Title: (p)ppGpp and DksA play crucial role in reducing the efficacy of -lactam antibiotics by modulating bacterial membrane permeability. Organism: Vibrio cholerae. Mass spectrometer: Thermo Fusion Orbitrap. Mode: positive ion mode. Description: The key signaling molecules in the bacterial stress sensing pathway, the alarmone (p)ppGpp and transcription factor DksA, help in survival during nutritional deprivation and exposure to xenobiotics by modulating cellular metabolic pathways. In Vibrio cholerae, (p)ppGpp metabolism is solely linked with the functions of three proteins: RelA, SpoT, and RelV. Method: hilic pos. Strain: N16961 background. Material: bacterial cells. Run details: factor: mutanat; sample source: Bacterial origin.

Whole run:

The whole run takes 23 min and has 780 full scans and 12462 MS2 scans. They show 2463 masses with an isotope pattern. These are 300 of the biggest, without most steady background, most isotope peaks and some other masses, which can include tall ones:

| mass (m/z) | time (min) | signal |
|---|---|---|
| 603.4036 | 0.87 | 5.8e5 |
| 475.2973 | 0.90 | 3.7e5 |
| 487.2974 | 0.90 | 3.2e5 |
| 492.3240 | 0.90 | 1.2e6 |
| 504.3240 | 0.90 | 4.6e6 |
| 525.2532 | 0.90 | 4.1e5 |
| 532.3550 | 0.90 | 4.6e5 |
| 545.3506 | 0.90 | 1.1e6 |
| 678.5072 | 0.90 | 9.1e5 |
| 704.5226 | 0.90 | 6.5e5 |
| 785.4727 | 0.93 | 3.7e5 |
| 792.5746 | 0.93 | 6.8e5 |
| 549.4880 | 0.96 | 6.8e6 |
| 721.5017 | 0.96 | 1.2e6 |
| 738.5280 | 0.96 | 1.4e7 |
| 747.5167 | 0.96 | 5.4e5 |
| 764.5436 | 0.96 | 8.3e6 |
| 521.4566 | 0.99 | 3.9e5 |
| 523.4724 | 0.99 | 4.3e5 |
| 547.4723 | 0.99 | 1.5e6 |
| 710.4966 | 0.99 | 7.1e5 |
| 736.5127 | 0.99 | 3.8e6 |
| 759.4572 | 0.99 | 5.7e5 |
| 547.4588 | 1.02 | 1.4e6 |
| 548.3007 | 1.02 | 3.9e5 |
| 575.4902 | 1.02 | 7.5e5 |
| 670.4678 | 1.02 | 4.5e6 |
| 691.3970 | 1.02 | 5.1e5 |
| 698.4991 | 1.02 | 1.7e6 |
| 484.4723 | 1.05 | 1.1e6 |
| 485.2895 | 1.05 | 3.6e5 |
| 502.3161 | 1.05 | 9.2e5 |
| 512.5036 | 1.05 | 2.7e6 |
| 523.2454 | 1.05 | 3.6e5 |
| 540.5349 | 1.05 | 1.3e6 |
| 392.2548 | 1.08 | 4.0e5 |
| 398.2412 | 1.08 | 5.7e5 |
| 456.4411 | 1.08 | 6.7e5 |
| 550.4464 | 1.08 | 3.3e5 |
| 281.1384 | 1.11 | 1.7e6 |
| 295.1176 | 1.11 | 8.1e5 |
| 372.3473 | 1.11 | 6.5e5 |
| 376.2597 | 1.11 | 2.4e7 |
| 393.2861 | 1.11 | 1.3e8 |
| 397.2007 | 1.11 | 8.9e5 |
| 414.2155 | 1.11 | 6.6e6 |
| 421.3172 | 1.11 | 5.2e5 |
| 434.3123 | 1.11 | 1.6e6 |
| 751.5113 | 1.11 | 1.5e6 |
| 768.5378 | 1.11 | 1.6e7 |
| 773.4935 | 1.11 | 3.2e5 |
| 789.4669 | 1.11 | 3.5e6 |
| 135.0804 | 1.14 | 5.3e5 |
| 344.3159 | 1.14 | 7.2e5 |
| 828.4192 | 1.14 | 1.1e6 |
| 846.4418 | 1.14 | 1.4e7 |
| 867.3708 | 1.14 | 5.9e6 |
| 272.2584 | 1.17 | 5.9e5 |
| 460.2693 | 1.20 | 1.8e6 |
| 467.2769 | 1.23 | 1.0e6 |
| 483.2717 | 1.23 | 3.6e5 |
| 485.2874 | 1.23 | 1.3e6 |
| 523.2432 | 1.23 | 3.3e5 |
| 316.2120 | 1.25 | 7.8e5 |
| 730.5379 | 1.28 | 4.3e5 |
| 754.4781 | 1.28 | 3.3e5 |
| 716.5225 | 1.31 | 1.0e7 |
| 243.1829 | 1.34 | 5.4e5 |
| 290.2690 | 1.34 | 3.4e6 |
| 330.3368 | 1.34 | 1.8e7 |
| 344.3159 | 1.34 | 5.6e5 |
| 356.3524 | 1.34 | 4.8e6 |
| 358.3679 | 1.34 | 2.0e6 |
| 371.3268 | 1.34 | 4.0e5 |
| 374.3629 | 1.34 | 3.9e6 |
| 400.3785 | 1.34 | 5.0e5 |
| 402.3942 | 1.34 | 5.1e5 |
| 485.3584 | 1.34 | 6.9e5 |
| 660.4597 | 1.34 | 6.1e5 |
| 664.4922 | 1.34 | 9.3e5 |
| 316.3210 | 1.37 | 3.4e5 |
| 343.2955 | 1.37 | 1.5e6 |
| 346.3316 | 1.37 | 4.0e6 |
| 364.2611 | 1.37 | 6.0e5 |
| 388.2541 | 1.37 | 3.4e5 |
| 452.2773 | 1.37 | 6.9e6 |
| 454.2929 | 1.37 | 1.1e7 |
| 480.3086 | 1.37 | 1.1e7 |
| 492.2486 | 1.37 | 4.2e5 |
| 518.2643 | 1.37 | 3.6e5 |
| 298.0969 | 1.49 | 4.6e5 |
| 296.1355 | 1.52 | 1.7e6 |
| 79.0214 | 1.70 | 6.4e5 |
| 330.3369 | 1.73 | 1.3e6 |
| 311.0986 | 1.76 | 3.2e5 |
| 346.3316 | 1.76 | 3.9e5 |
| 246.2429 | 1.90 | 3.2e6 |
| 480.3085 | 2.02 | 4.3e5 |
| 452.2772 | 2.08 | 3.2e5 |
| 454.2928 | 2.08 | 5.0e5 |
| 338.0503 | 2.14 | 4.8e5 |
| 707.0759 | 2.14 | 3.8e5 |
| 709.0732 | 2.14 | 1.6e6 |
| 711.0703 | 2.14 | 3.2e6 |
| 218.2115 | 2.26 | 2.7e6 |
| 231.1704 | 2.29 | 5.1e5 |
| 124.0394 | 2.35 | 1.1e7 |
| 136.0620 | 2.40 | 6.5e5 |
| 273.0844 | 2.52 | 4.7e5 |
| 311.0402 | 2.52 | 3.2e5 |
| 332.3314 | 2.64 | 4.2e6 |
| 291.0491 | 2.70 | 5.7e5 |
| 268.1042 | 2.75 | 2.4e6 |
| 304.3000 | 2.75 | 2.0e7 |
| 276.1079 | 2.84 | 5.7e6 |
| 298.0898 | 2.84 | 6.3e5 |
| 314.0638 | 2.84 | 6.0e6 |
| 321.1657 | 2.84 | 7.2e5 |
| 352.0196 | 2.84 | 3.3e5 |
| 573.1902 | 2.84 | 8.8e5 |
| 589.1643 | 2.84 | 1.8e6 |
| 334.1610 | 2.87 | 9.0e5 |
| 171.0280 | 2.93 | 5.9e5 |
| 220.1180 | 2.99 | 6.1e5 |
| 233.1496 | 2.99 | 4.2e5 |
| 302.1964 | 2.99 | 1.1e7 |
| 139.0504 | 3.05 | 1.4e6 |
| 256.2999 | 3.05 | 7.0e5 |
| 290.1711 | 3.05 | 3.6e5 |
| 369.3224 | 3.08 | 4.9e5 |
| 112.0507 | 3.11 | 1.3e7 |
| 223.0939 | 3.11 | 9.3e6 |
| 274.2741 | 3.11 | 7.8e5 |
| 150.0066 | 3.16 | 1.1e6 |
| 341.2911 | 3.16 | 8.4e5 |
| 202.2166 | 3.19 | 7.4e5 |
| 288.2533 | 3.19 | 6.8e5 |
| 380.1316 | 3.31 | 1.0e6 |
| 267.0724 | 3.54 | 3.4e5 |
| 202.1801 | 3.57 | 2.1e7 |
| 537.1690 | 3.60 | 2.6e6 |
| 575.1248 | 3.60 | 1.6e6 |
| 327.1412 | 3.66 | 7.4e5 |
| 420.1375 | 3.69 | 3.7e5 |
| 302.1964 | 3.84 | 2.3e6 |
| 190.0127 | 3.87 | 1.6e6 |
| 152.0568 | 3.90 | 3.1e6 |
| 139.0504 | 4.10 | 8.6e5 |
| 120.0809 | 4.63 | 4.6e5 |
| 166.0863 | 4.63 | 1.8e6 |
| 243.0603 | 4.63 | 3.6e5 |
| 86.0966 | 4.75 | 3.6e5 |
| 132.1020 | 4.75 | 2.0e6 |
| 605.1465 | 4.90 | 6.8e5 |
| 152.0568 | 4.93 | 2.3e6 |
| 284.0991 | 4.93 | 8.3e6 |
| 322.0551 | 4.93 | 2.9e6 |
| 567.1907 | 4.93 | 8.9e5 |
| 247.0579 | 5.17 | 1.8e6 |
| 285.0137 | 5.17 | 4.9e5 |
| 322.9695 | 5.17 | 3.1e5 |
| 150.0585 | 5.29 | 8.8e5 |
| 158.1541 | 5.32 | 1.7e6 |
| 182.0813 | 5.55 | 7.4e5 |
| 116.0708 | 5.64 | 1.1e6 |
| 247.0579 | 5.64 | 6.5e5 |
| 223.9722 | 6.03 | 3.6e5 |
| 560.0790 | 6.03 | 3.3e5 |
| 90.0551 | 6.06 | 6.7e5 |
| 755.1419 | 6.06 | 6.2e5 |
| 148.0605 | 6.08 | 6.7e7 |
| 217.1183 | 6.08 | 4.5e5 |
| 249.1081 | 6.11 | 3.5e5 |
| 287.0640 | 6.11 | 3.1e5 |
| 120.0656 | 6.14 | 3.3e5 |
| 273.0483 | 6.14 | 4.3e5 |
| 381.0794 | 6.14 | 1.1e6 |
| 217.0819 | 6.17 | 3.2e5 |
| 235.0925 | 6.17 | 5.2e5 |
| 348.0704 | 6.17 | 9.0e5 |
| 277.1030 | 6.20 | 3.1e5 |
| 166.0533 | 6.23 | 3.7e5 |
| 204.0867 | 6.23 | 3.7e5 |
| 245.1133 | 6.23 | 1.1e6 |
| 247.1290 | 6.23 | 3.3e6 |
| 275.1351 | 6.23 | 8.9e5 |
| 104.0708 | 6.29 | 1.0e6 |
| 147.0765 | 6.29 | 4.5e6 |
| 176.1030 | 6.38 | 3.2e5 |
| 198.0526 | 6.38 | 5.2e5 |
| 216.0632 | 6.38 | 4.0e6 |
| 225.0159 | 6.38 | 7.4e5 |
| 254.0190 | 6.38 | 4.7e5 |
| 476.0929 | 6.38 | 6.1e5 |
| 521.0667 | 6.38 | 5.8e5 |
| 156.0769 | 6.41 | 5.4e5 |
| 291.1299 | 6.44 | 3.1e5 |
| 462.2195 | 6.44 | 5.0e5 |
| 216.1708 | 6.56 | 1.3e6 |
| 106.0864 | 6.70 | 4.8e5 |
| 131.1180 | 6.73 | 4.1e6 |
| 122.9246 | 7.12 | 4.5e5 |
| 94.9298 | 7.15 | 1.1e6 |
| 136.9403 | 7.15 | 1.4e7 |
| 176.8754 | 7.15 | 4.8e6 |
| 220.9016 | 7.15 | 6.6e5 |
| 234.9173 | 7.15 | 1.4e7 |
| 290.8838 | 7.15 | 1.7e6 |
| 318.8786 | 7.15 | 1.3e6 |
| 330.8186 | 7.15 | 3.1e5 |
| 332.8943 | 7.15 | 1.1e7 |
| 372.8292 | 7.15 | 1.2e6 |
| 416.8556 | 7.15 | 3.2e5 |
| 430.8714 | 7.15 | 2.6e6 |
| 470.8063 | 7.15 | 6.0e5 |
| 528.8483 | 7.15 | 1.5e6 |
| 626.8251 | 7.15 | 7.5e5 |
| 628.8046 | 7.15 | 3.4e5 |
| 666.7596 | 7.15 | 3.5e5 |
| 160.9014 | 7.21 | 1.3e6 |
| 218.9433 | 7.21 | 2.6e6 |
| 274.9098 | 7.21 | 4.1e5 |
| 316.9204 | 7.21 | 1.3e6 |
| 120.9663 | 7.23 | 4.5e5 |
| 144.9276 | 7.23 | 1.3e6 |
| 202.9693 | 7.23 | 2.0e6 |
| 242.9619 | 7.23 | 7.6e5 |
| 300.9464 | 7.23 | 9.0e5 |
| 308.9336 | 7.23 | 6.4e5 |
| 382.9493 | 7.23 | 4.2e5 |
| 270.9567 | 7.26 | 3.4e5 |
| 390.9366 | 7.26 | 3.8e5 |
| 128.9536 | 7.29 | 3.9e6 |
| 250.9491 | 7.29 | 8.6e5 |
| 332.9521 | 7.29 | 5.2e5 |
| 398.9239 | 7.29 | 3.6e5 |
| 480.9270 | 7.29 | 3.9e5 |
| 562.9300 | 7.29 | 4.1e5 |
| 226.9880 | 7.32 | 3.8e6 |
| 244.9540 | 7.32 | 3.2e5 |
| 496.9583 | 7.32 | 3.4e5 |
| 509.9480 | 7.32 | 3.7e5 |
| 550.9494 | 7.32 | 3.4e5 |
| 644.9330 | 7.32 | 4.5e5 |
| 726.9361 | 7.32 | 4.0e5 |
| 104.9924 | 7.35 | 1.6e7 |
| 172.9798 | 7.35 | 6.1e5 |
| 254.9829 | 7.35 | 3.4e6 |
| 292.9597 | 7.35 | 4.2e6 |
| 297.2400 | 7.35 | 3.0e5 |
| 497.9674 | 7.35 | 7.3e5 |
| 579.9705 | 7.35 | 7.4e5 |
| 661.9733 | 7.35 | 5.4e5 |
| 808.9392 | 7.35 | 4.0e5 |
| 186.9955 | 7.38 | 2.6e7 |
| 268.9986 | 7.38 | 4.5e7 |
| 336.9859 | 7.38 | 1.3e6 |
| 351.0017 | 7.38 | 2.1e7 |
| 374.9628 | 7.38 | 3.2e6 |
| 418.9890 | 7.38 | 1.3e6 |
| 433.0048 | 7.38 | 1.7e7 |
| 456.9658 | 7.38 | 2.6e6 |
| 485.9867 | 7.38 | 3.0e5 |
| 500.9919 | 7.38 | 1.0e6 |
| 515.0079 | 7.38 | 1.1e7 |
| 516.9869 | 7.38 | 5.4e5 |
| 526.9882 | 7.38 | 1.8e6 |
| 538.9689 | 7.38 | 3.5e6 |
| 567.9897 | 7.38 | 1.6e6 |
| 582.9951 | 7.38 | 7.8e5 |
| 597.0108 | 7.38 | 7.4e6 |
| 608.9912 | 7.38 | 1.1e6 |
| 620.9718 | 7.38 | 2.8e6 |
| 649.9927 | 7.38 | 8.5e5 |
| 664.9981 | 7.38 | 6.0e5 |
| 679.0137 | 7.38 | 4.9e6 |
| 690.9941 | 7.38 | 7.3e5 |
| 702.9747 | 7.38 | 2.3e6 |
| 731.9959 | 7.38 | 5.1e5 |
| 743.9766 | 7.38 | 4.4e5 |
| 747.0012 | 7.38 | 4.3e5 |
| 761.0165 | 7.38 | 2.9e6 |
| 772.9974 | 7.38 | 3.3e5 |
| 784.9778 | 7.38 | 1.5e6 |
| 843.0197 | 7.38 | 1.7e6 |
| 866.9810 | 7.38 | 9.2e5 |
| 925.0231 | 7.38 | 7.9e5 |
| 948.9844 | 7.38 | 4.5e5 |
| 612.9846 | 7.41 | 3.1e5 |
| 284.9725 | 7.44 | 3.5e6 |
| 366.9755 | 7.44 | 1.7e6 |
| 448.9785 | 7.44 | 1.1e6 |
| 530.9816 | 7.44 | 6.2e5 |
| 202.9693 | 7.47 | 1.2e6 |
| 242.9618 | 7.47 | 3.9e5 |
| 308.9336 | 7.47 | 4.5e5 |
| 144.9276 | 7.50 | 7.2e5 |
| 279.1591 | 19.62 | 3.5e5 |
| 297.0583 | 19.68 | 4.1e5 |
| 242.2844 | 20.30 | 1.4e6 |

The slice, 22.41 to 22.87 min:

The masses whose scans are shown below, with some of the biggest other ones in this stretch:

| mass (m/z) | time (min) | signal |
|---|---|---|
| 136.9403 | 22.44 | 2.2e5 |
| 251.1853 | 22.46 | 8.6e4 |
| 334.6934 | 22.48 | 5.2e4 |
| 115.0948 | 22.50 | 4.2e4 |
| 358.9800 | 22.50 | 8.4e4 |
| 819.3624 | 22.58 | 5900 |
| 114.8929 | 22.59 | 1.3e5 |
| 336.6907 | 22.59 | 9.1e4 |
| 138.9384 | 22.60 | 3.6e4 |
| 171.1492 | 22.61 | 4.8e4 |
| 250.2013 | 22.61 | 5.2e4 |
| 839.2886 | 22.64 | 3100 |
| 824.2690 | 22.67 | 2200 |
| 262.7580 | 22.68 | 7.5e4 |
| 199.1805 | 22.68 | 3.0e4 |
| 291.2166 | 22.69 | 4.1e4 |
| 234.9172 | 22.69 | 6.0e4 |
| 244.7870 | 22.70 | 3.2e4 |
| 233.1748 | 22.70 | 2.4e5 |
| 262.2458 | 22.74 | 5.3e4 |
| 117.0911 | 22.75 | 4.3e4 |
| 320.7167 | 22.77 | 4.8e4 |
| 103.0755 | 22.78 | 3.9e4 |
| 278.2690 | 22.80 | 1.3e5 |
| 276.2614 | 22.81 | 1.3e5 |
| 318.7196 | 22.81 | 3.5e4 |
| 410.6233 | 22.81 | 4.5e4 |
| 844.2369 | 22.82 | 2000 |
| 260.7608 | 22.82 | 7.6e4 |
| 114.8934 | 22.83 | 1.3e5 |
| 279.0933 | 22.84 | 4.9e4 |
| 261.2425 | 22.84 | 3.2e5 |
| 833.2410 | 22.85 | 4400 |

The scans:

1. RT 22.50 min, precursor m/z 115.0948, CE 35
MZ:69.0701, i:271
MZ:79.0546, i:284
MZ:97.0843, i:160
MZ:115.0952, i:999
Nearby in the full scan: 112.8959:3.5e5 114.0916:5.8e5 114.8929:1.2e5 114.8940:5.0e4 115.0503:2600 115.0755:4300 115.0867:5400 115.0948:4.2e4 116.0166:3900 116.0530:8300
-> The ion is C6H12NO+. The selected precursor is its M+1 isotope peak. Confidence 0.98. The spectrum may be mixed.

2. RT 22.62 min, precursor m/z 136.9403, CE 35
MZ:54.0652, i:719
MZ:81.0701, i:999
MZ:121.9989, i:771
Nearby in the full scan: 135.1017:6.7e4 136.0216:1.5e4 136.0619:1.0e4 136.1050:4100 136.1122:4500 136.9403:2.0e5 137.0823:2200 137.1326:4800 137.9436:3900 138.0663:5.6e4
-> Reads as inorganic or metal-containing ion. This scan alone may not settle the call. Confidence 0.78.

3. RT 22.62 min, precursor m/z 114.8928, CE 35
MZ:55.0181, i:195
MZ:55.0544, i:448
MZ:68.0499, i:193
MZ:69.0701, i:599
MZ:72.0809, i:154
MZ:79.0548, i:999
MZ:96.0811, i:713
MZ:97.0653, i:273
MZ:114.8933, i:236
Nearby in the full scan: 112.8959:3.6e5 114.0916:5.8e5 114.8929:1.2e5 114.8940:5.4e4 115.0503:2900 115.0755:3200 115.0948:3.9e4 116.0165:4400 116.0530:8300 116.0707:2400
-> No formula scored well. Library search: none.

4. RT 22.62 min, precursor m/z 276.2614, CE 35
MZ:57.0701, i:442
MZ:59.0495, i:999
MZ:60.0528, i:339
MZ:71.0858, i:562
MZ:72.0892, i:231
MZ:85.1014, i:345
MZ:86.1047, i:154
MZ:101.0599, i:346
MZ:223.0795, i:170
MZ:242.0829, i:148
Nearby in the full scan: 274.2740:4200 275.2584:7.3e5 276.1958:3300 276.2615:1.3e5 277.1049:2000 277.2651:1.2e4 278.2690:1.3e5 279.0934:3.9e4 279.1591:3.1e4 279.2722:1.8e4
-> Likely formula C16H34O3 ([M+H]+, ion C16H35O3+). The selected precursor is its M+1 isotope peak. Confidence 0.92.

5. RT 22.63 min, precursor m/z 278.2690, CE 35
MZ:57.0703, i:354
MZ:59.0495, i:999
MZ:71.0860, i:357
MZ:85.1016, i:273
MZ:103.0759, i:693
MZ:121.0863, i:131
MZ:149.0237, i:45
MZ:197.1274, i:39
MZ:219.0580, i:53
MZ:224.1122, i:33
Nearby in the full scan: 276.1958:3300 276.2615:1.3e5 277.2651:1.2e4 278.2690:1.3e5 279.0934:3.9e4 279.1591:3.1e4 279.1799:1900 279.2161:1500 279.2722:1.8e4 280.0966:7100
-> [M+NH4]+ of C15H32O3; a weak lead is 1-[2-(2-methoxyethoxy)ethoxy]decane, CCCCCCCCCCOCCOCCOC or something close to it. Confidence 0.52.
Peaks: m/z 121.0863 C5H13O3+ (C10H23N lost); m/z 103.0759 C5H11O2+; m/z 85.1016 C6H13+; m/z 71.0860 C5H11+; m/z 59.0495 C3H7O+; m/z 57.0703 C4H9+

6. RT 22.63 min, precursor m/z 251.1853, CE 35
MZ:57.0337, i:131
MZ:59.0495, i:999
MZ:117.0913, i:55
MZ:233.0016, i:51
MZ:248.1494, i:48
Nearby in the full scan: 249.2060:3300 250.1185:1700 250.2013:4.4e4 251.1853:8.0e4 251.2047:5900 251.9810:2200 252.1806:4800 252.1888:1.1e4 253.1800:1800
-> Tentatively Tetrapropylene glycol, CC(O)COC(C)COC(C)COC(C)CO (C12H26O5, [M+H]+). Confidence 0.52.
Structure candidates for C12H26O5 [M+H]+, most likely first: Tetrapropylene glycol, CC(O)COC(C)COC(C)COC(C)CO: 0.52; CC(O)COC(C)COCC(C)OCC(C)O: 0.06; 1-[2-[2-(2-hydroxypropoxy)propoxy]propoxy]propan-2-ol, CC(O)COCC(C)OCC(C)OCC(C)O: 0.05; CC(O)COCC(C)OC(C)COCC(C)O: 0.05; 3-[3-[3-(3-hydroxypropoxy)propoxy]propoxy]propan-1-ol, OCCCOCCCOCCCOCCCO: 0.05; something else: 0.27
Peaks: m/z 117.0913 C6H13O2+ (C6H14O3 lost); m/z 59.0495 C3H7O+ (C9H20O4 lost); m/z 57.0337 C3H5O+

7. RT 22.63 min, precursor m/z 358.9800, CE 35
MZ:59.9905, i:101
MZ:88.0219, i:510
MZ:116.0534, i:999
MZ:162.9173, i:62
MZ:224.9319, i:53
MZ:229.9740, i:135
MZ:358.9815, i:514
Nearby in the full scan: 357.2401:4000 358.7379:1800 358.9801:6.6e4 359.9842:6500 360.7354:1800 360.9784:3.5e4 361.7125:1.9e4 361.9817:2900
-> Likely aluminium adduct ion: AlC15H8O7S+. Confidence 0.62.

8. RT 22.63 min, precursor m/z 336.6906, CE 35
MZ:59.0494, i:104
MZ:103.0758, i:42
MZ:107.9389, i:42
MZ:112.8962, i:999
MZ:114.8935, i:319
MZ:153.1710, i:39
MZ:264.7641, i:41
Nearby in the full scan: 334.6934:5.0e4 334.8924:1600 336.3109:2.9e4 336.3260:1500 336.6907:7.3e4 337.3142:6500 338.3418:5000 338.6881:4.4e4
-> Reads as inorganic or metal-containing ion. Confidence 0.80.

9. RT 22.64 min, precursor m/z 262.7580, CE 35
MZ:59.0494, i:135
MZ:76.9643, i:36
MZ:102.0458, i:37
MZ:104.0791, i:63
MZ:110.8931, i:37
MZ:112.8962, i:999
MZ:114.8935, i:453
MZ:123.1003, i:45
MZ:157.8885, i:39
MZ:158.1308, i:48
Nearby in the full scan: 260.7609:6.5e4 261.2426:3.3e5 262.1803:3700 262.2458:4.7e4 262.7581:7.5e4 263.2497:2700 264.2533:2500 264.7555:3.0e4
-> Reads as inorganic or metal-containing ion. This scan alone may not settle the call. Confidence 0.78.

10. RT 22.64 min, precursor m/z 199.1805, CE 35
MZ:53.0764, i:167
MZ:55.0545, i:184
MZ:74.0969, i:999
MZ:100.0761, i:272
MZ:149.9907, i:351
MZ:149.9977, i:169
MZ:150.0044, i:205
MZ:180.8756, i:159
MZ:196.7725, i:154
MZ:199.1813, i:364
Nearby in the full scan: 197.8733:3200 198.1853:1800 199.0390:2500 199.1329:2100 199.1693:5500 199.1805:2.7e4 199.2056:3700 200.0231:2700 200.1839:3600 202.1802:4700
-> Tentative composition C11H23N2O+. Confidence 0.51.
Structure candidates for C11H22N2O [M+H]+, most likely first: 3-cyclohexyl-1,1-diethylurea, CCN(CC)C(=O)NC1CCCCC1: 0.46; something else: 0.54
Peaks: m/z 199.1813 C11H23N2O+ precursor; m/z 100.0761 C5H10NO+ (C6H13N lost); m/z 74.0969 C4H12N+ (C7H11NO lost); m/z 55.0545 C4H7+ (C7H16N2O lost)

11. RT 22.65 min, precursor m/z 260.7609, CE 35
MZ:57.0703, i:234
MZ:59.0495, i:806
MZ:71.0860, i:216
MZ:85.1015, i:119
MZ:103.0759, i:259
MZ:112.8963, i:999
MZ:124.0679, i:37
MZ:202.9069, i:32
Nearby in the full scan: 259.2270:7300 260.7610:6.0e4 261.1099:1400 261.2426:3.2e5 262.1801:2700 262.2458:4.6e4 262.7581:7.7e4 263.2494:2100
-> No formula scored well. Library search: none. The spectrum may be mixed.

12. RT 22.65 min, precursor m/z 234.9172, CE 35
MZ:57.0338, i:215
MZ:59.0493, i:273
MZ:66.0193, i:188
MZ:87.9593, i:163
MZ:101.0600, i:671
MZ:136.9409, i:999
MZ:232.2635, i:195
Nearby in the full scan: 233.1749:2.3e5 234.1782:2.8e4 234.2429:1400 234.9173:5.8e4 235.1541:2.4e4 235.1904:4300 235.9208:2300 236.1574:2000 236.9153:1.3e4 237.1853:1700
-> Losses from the precursor: H3PO4 to 136.9409. No formula scored well. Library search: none.

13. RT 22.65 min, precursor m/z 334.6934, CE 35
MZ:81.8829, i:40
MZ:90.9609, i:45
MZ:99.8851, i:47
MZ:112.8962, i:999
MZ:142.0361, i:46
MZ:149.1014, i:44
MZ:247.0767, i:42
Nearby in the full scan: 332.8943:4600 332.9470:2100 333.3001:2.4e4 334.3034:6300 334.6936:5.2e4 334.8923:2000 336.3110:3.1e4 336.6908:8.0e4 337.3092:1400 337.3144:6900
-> Reads as inorganic or metal-containing ion. Confidence 0.65.

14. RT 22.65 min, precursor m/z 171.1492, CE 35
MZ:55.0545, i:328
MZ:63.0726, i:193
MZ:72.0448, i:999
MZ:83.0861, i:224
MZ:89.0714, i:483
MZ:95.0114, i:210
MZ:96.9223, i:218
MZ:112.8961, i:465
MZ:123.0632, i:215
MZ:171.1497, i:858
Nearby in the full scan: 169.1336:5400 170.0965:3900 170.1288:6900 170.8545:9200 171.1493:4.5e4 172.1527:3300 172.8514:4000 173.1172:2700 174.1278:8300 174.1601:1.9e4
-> Tentatively 3-Cyclohexyl-1,1-dimethylurea, CN(C)C(=O)NC1CCCCC1 (C9H18N2O, [M+H]+). Confidence 0.58.
Structure candidates for C9H18N2O [M+H]+, most likely first: 3-Cyclohexyl-1,1-dimethylurea, CN(C)C(=O)NC1CCCCC1: 0.58; N,N,4,4,6-pentamethyl-5,6-dihydro-1,3-oxazin-2-amine, CC1CC(C)(C)N=C(N(C)C)O1: 0.05; something else: 0.37
Peaks: m/z 171.1497 C9H19N2O+ precursor; m/z 89.0714 C3H9N2O+ (C6H10 lost); m/z 83.0861 C6H11+ (C3H8N2O lost); m/z 72.0448 C3H6NO+ (C6H13N lost); m/z 55.0545 C4H7+ (C5H12N2O lost)

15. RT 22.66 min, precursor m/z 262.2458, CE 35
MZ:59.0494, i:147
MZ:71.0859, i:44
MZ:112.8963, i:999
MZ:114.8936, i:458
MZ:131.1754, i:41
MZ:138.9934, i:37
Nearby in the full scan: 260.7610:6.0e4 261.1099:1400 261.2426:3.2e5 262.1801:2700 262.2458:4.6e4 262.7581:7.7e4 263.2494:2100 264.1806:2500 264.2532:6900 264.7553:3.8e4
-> The ion is C15H33O3+. The selected precursor is its M+1 isotope peak. The spectrum may be mixed.

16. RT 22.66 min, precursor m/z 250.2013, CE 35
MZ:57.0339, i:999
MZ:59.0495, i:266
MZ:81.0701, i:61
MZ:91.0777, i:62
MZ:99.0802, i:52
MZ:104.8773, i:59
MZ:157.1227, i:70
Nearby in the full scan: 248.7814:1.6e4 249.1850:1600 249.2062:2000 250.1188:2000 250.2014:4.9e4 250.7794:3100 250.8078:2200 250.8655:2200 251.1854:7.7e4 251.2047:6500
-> Tentative composition C12H28NO4+. Confidence 0.67.
Structure candidates for C12H24O4 [M+NH4]+, most likely first: C=CCOCC(C)OCC(C)OCC(C)O: 0.31; 2-[2-(2-prop-2-enoxypropoxy)propoxy]propan-1-ol, C=CCOC(C)COC(C)COC(C)CO: 0.05; something else: 0.64
Peaks: m/z 157.1227 C9H17O2+; m/z 99.0802 C6H11O+; m/z 81.0701 C6H9+; m/z 59.0495 C3H7O+ (C9H21NO3 lost); m/z 57.0339 C3H5O+

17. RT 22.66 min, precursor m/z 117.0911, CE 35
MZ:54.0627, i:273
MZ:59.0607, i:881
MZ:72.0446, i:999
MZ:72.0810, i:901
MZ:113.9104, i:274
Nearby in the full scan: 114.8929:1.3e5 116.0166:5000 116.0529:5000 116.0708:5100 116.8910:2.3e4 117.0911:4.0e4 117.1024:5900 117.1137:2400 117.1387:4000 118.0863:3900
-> Likely formula C6H12O2 ([M+H]+, ion C6H13O2+). Some main peaks are unassigned, so the spectrum may be mixed.

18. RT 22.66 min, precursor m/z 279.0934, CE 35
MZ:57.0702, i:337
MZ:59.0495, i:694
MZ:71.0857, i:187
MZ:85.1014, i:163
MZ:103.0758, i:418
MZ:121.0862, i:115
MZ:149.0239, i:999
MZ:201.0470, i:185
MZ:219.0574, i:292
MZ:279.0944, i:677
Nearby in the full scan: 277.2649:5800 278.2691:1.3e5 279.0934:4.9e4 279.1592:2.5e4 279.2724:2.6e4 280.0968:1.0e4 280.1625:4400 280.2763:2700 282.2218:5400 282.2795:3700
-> Tentative composition C18H16OP+. The spectrum may be mixed.

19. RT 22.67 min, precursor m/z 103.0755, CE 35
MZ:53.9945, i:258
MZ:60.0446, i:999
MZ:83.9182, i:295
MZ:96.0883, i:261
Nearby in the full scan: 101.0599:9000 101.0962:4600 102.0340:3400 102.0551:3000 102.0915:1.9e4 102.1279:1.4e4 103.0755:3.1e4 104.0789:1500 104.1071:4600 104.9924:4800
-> Likely formula C5H10O2 ([M+H]+, ion C5H11O2+). Some main peaks are unassigned, so the spectrum may be mixed.

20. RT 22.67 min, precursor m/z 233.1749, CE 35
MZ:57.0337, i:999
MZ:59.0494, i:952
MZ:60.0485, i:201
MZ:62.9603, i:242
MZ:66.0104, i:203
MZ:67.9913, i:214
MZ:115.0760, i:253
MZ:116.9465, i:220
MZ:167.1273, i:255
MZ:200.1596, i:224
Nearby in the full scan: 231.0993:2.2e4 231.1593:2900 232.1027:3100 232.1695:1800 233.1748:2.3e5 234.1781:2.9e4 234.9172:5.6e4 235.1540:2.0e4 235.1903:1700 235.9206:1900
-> Likely formula C12H24O4 ([M+H]+, ion C12H25O4+). Confidence 0.85.
Peaks: m/z 115.0760 C6H11O2+ (C6H14O2 lost); m/z 66.0104 C4H2O+•; m/z 59.0494 C3H7O+ (C9H18O3 lost); m/z 57.0337 C3H5O+ (C9H20O3 lost)

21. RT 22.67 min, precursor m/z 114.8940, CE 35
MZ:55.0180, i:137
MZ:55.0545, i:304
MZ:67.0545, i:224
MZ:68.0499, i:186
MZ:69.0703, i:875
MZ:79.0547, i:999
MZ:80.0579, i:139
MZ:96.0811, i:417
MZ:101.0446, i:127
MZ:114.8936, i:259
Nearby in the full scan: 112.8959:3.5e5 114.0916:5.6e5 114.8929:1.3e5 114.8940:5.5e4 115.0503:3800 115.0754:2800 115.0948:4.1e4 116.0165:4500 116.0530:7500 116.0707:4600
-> No formula scored well. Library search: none.

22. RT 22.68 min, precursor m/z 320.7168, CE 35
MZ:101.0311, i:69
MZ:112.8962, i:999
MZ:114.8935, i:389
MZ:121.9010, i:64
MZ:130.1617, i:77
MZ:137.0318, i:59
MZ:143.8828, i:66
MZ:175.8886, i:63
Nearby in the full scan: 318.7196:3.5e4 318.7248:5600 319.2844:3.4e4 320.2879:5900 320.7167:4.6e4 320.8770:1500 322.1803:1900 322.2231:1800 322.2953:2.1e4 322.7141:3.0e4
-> Reads as inorganic or metal-containing ion. Confidence 0.65.

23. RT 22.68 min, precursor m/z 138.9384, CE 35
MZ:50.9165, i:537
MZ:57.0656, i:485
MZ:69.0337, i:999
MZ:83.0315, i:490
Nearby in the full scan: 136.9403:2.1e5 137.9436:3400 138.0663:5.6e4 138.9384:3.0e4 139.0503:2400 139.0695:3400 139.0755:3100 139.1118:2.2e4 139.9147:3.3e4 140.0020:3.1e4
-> Tentative composition C4HClNaS+. This scan alone may not settle the call. Some main peaks are unassigned, so the spectrum may be mixed. The spectrum may be mixed.

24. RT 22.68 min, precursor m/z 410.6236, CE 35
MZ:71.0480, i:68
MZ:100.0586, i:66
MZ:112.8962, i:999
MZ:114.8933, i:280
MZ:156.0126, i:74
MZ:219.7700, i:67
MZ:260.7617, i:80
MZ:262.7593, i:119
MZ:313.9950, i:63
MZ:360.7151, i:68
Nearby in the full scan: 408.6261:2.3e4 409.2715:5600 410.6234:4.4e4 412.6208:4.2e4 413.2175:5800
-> Reads as inorganic or metal-containing ion. This scan alone may not settle the call. Confidence 0.78.

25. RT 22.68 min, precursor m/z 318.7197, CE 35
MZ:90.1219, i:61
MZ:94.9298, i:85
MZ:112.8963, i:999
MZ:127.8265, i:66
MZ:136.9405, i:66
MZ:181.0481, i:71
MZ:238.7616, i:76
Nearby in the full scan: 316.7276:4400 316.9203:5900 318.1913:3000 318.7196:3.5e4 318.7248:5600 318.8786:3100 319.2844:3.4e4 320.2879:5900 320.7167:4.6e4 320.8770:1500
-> Reads as inorganic or metal-containing ion. Confidence 0.80. The spectrum may be mixed.

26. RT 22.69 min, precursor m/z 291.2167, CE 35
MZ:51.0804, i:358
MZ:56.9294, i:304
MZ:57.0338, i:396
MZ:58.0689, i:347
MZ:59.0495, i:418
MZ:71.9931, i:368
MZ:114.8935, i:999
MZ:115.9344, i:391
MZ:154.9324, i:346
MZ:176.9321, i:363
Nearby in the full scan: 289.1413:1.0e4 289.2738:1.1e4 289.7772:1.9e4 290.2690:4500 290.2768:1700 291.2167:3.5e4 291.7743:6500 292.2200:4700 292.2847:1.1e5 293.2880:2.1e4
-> Tentative composition C15H31O5+. This scan alone may not settle the call. Some main peaks are unassigned, so the spectrum may be mixed.

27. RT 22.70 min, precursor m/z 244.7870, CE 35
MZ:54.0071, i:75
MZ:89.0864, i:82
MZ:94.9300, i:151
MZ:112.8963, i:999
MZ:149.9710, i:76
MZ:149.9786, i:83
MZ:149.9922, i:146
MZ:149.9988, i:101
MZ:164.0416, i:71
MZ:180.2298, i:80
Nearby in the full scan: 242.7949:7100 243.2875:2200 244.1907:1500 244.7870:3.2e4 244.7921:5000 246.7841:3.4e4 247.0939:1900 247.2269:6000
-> Reads as inorganic or metal-containing ion. Confidence 0.80.

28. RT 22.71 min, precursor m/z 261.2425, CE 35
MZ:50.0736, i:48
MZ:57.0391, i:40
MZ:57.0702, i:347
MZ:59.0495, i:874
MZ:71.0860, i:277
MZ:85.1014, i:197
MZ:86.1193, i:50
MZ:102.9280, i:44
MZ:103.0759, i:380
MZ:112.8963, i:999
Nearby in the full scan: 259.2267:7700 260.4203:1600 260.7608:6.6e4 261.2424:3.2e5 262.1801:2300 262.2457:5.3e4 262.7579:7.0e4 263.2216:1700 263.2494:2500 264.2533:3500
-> Likely formula C15H32O3 ([M+H]+, ion C15H33O3+). Confidence 0.96.
Structure candidates for C15H32O3 [M+H]+, most likely first: 1-[2-(2-methoxyethoxy)ethoxy]decane, CCCCCCCCCCOCCOCCOC: 0.45; something else: 0.55
Peaks: m/z 103.0759 C5H11O2+ (C10H22O lost); m/z 85.1014 C6H13+ (C9H20O3 lost); m/z 71.0860 C5H11+ (C10H22O3 lost); m/z 59.0495 C3H7O+; m/z 57.0702 C4H9+

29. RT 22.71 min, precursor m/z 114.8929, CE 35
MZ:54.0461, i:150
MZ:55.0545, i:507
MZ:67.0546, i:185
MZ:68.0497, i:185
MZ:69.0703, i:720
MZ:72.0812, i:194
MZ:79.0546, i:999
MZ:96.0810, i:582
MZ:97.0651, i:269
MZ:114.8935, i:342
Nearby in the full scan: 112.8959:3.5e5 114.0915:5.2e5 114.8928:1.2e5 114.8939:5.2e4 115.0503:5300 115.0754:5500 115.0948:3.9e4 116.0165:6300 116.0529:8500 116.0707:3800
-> No formula scored well. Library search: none.

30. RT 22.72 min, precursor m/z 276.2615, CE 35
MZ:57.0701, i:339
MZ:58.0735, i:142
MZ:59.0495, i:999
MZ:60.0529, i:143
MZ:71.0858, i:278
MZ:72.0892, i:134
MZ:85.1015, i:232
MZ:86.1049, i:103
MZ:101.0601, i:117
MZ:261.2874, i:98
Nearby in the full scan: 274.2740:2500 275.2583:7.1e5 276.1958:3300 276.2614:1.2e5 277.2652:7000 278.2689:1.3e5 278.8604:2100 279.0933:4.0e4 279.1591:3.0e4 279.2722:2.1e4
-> Likely formula C16H34O3 ([M+H]+, ion C16H35O3+). The selected precursor is its M+1 isotope peak. Confidence 0.92.

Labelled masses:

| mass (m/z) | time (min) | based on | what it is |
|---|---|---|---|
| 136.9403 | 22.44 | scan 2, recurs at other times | probably an inorganic or metal-containing ion (perhaps background, or a peak's tail) |
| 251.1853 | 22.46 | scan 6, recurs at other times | tentatively Tetrapropylene glycol, C12H26O5 [M+H]+, usually a lab contaminant (perhaps background, or a peak's tail) |
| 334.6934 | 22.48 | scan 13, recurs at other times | probably an inorganic or metal-containing ion (perhaps background, or a peak's tail) |
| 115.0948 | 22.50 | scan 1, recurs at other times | perhaps an isotope peak of C6H12NO+ (perhaps background, or a peak's tail) |
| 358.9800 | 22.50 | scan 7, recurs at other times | probably an aluminium adduct ion (perhaps background, or a peak's tail) |
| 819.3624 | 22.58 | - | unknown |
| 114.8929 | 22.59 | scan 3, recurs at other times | unknown (perhaps background, or a peak's tail) |
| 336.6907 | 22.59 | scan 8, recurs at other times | probably an inorganic or metal-containing ion (perhaps background, or a peak's tail) |
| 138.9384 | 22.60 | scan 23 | tentatively C4HClNaS+ (the spectrum may be mixed) |
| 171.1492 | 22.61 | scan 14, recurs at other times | tentatively 3-Cyclohexyl-1,1-dimethylurea, C9H18N2O [M+H]+ (perhaps background, or a peak's tail) |
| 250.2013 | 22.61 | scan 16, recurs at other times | tentatively C12H28NO4+ (perhaps background, or a peak's tail) |
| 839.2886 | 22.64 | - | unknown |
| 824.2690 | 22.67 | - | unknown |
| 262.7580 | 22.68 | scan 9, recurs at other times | probably an inorganic or metal-containing ion (perhaps background, or a peak's tail) |
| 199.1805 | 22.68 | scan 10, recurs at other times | tentatively C11H23N2O+ (perhaps background, or a peak's tail) |
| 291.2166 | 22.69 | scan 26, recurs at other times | tentatively C15H31O5+ (the spectrum may be mixed) (perhaps background, or a peak's tail) |
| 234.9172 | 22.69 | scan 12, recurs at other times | unknown (perhaps background, or a peak's tail) |
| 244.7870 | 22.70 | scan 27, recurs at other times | probably an inorganic or metal-containing ion (perhaps background, or a peak's tail) |
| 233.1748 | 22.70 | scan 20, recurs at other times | probably C12H24O4 [M+H]+ (perhaps background, or a peak's tail) |
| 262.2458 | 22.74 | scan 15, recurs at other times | perhaps an isotope peak of C15H33O3+ (perhaps background, or a peak's tail) |
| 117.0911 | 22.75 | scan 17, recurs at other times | probably C6H12O2 [M+H]+ (the spectrum may be mixed) (perhaps background, or a peak's tail) |
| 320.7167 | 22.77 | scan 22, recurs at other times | probably an inorganic or metal-containing ion (perhaps background, or a peak's tail) |
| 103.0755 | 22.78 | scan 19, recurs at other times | probably C5H10O2 [M+H]+ (the spectrum may be mixed) (perhaps background, or a peak's tail) |
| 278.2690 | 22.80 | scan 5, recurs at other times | tentatively 1-[2-(2-methoxyethoxy)ethoxy]decane or an isomer, C15H32O3 [M+NH4]+, usually a lab contaminant (perhaps background, or a peak's tail) |
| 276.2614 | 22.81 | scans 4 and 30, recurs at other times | perhaps an isotope peak of C16H35O3+ (perhaps background, or a peak's tail) |
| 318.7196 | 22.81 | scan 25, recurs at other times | probably an inorganic or metal-containing ion (perhaps background, or a peak's tail) |
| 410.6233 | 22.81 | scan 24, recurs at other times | probably an inorganic or metal-containing ion (perhaps background, or a peak's tail) |
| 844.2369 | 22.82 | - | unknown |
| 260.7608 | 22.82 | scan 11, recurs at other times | unknown (perhaps background, or a peak's tail) |
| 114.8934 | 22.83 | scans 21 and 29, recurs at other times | unknown (perhaps background, or a peak's tail) |
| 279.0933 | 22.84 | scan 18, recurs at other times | tentatively C18H16OP+ (the spectrum may be mixed) (perhaps background, or a peak's tail) |
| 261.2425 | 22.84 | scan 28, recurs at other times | probably C15H32O3 [M+H]+ (perhaps background, or a peak's tail) |
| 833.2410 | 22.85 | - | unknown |